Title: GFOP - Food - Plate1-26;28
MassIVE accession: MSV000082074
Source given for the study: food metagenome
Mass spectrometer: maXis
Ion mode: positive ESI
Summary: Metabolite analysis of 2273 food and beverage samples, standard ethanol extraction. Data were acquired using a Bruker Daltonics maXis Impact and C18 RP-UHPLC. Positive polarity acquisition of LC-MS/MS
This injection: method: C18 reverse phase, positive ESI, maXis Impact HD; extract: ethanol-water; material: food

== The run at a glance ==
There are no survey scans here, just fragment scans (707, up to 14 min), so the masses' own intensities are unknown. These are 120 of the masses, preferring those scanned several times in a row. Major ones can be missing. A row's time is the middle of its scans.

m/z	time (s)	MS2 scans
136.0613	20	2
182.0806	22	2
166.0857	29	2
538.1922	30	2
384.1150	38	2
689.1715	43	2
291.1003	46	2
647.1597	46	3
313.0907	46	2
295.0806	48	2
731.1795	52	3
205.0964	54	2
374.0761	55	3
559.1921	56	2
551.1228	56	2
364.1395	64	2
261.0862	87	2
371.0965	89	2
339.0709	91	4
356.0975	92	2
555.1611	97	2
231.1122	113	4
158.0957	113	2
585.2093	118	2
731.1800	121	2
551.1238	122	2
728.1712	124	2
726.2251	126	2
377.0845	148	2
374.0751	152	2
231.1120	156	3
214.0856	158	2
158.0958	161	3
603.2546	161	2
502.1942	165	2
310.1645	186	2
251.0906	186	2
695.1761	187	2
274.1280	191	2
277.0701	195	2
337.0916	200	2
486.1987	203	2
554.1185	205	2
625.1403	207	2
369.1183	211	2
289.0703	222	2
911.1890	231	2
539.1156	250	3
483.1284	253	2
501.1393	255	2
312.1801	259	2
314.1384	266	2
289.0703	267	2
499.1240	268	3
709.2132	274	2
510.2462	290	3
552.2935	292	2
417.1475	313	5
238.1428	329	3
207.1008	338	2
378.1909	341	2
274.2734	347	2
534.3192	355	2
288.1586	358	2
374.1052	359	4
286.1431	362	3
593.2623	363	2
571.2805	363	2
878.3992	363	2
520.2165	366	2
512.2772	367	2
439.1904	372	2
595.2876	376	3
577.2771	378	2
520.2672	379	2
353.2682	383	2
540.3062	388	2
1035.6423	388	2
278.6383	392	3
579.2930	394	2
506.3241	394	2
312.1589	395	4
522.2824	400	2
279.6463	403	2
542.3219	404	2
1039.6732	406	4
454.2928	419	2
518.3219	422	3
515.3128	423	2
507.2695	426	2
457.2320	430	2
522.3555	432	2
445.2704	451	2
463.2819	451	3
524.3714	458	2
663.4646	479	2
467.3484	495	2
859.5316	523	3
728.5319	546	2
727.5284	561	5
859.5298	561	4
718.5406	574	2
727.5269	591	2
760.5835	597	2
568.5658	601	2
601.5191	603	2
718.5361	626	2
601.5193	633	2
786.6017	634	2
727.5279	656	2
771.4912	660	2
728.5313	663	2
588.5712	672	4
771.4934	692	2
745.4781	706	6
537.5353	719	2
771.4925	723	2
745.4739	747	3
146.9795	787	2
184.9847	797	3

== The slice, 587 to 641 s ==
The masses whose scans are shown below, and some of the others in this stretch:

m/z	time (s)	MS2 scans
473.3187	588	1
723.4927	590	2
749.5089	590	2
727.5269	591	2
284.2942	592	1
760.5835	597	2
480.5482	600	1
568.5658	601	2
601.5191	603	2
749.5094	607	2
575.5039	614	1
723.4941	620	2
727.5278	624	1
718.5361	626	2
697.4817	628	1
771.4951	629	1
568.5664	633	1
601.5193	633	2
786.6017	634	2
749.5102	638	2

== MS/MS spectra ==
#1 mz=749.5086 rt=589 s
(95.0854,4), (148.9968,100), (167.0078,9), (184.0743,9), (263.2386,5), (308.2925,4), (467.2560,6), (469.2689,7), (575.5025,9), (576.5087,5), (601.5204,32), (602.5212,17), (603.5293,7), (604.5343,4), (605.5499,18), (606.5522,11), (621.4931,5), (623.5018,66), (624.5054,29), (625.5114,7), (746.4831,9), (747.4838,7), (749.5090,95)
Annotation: C41H75NaO8P+; most likely C41H75O8P as [M+Na]+. No structure assigned.
Annotated peaks:
  95.0854: C7H11+
  148.9968: C2H7NaO4P+
  167.0078: C2H9NaO5P+
  467.2560: C25H40O6P+
  575.5025: C37H67O4+ (loss of C4H8NaO4P)
  601.5204: C39H69O4+ (loss of C2H6NaO4P)
  605.5499: C39H73O4+ (loss of C2H2NaO4P)
  621.4931: C36H71NaO4P+ (loss of C5H4O4)
  749.5090: C41H75NaO8P+ precursor

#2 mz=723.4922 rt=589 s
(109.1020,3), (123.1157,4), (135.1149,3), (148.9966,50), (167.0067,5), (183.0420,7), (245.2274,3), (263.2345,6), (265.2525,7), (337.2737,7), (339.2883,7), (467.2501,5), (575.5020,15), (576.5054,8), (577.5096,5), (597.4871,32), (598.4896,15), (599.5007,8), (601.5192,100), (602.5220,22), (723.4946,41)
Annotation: Ion formula probably C39H73NaO8P+.

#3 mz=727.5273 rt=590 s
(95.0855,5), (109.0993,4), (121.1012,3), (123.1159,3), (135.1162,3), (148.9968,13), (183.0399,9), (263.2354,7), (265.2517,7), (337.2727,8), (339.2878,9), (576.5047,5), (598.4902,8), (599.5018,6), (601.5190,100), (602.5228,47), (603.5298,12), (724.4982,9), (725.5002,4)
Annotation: [M+H]+ of C41H75O8P; a weak lead is CCCCCC=CCC=CCCCCCCCC(=O)OC(COC(=O)CCCCCCCC=CCCCCCCCC)COP(=O)(O)OCC or something close to it.
Annotated peaks:
  95.0855: C7H11+
  183.0399: C5H12O5P+
  263.2354: C18H31O+
  265.2517: C18H33O+
  337.2727: C21H37O3+
  339.2878: C21H39O3+
  599.5018: C39H67O4+
  601.5190: C39H69O4+ (loss of C2H7O4P)
  603.5298: C39H71O4+ (loss of C2H5O4P)

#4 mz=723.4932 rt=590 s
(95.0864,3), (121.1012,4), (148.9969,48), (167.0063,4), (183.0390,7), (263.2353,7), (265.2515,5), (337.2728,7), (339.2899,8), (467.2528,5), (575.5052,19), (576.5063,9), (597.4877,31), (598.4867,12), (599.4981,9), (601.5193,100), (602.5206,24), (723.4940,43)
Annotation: Ion formula probably C39H73NaO8P+.

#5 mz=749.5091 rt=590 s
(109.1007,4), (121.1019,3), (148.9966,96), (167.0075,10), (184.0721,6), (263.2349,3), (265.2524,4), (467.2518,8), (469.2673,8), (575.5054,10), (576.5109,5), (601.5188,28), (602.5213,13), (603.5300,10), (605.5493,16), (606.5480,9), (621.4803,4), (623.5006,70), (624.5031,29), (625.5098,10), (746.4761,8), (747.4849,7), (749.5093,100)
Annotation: C41H75NaO8P+; most likely C41H75O8P as [M+Na]+. No structure assigned.
Annotated peaks:
  109.1007: C8H13+
  148.9966: C2H7NaO4P+
  167.0075: C2H9NaO5P+
  265.2524: C18H33O+
  601.5188: C39H69O4+ (loss of C2H6NaO4P)
  749.5093: C41H75NaO8P+ precursor

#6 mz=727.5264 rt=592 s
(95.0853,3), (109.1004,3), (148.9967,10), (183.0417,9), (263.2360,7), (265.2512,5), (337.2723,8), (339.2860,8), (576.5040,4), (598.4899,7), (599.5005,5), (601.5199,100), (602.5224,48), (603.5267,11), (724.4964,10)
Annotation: [M+H]+ of C41H75O8P; a weak lead is CCCCCC=CCC=CCCCCCCCC(=O)OC(COC(=O)CCCCCCCC=CCCCCCCCC)COP(=O)(O)OCC or something close to it.
Annotated peaks:
  183.0417: C5H12O5P+
  263.2360: C18H31O+
  265.2512: C18H33O+
  337.2723: C21H37O3+
  339.2860: C21H39O3+
  599.5005: C39H67O4+
  601.5199: C39H69O4+ (loss of C2H7O4P)

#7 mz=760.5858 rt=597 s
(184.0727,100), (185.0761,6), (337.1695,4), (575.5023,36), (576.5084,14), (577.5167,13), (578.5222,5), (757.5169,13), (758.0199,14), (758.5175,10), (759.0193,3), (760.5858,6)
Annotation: phosphatidylcholine; PC 34:1; C42H82NO8P; [M+H]+.
Annotated peaks:
  184.0727: C5H15NO4P+
  575.5023: C37H67O4+
  577.5167: C37H69O4+ (loss of C5H14NO4P)
  760.5858: C42H83NO8P+ precursor

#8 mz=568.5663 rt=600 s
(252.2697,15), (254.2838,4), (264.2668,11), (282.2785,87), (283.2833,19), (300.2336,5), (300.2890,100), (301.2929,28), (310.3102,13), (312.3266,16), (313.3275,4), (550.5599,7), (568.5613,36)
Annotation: Ion formula C36H74NO3+; adduct and structure open.
Annotated peaks:
  254.2838: C17H36N+
  264.2668: C18H34N+
  282.2785: C18H36NO+
  300.2890: C18H38NO2+
  310.3102: C20H40NO+
  312.3266: C20H42NO+
  568.5613: C36H74NO3+ precursor

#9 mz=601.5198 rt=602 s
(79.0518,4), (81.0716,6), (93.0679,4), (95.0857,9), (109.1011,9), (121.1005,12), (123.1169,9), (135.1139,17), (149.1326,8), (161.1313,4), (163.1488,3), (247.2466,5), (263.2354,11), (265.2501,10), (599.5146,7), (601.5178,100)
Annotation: Ion formula probably C39H69O4+.
Annotated peaks:
  95.0857: C7H11+
  109.1011: C8H13+
  121.1005: C9H13+
  123.1169: C9H15+
  149.1326: C11H17+
  161.1313: C12H17+
  263.2354: C18H31O+
  265.2501: C18H33O+

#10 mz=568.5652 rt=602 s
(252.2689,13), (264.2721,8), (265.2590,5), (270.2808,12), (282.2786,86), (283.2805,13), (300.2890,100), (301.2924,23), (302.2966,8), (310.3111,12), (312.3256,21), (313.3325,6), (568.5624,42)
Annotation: Ion formula C36H74NO3+; adduct and structure open.
Annotated peaks:
  252.2689: C17H34N+
  282.2786: C18H36NO+
  300.2890: C18H38NO2+
  310.3111: C20H40NO+
  312.3256: C20H42NO+
  568.5624: C36H74NO3+ precursor

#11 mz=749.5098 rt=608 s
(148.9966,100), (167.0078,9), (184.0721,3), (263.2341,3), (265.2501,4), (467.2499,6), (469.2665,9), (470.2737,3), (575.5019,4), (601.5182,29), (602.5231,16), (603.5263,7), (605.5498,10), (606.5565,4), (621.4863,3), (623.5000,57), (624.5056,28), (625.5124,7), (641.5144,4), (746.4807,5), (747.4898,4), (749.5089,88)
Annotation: C41H75NaO8P+; most likely C41H75O8P as [M+Na]+. No structure assigned.
Annotated peaks:
  148.9966: C2H7NaO4P+
  167.0078: C2H9NaO5P+
  467.2499: C23H41NaO6P+
  601.5182: C39H69O4+ (loss of C2H6NaO4P)
  605.5498: C39H73O4+ (loss of C2H2NaO4P)
  625.5124: C39H70NaO4+ (loss of C2H5O4P)
  749.5089: C41H75NaO8P+ precursor

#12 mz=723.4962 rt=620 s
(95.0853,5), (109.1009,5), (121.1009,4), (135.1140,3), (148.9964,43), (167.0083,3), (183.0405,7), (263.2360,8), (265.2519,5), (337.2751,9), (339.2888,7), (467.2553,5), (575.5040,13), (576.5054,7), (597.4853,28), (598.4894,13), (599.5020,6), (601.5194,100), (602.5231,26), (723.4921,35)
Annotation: Ion formula probably C39H73NaO8P+.

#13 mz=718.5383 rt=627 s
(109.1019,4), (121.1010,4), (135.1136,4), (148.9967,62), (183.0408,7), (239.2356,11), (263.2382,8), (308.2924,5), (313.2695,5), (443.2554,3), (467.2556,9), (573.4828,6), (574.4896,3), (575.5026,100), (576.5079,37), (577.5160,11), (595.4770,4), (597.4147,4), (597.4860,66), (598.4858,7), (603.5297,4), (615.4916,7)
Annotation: Ion formula C39H77NO8P+; adduct and structure open. Likely class: Glycerophospholipids.
Annotated peaks:
  121.1010: C9H13+
  183.0408: C5H12O5P+
  239.2356: C16H31O+
  308.2924: C20H38NO+
  573.4828: C37H65O4+
  575.5026: C37H67O4+
  577.5160: C37H69O4+ (loss of C2H8NO4P)
  615.4916: C39H67O5+

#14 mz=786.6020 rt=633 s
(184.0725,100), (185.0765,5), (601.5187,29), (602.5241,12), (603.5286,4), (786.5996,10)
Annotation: [M+H]+ of PC 36:2, C44H84NO8P (rule-based lipid annotation).
Annotated peaks:
  184.0725: C5H15NO4P+
  601.5187: C39H69O4+
  786.5996: C44H85NO8P+ precursor

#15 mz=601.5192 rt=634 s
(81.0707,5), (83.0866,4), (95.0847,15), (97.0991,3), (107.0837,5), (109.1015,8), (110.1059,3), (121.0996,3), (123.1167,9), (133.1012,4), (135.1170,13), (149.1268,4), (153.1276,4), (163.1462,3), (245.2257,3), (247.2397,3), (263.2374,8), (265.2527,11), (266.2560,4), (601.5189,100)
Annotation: C39H69O4+; most likely C39H70O5 as [M+H-H2O]+. No structure assigned.
Annotated peaks:
  95.0847: C7H11+
  109.1015: C8H13+
  121.0996: C9H13+
  123.1167: C9H15+
  133.1012: C10H13+
  135.1170: C10H15+
  153.1276: C10H17O+
  245.2257: C18H29+
  247.2397: C18H31+
  263.2374: C18H31O+
  265.2527: C18H33O+
  601.5189: C39H69O4+ precursor

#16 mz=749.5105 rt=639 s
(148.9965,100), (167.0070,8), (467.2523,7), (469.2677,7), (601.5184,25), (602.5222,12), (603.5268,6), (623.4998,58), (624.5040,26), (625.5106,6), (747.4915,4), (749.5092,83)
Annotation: C41H75NaO8P+; most likely C41H75O8P as [M+Na]+. No structure assigned.
Annotated peaks:
  148.9965: C2H7NaO4P+
  167.0070: C2H9NaO5P+
  601.5184: C39H69O4+ (loss of C2H6NaO4P)
  625.5106: C39H70NaO4+ (loss of C2H5O4P)
  749.5092: C41H75NaO8P+ precursor

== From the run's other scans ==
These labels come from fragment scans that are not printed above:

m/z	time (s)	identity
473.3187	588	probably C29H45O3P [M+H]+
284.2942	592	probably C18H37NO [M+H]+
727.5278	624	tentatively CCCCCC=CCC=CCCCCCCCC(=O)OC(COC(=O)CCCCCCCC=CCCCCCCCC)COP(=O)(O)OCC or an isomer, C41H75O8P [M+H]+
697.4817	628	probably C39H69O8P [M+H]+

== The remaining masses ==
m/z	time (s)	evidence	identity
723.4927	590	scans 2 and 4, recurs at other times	tentatively C39H73NaO8P+ (perhaps background, or a peak's tail)
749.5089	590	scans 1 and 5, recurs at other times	probably C41H75O8P [M+Na]+ (perhaps background, or a peak's tail)
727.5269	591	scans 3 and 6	tentatively CCCCCC=CCC=CCCCCCCCC(=O)OC(COC(=O)CCCCCCCC=CCCCCCCCC)COP(=O)(O)OCC or an isomer, C41H75O8P [M+H]+
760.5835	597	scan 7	PC 34:1, C42H82NO8P [M+H]+
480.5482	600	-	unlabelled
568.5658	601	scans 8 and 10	C36H74NO3+
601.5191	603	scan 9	tentatively C39H69O4+
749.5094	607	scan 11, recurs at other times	probably C41H75O8P [M+Na]+ (perhaps background, or a peak's tail)
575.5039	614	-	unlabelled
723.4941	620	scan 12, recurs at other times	tentatively C39H73NaO8P+ (perhaps background, or a peak's tail)
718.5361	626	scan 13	C39H77NO8P+
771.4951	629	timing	probably [M+2Na-H]+ of the molecule that gives 727.5278 (C41H75O8P)
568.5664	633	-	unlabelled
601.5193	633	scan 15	probably C39H70O5 [M+H-H2O]+
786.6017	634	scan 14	PC 36:2, C44H84NO8P [M+H]+
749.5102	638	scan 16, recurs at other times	probably C41H75O8P [M+Na]+ (perhaps background, or a peak's tail)

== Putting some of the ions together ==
- At 624 s, 2 masses probably come from one molecule, tentatively CCCCCC=CCC=CCCCCCCCC(=O)OC(COC(=O)CCCCCCCC=CCCCCCCCC)COP(=O)(O)OCC or an isomer (C41H75O8P): 727.5278 [M+H]+ and 771.4951 [M+2Na-H]+.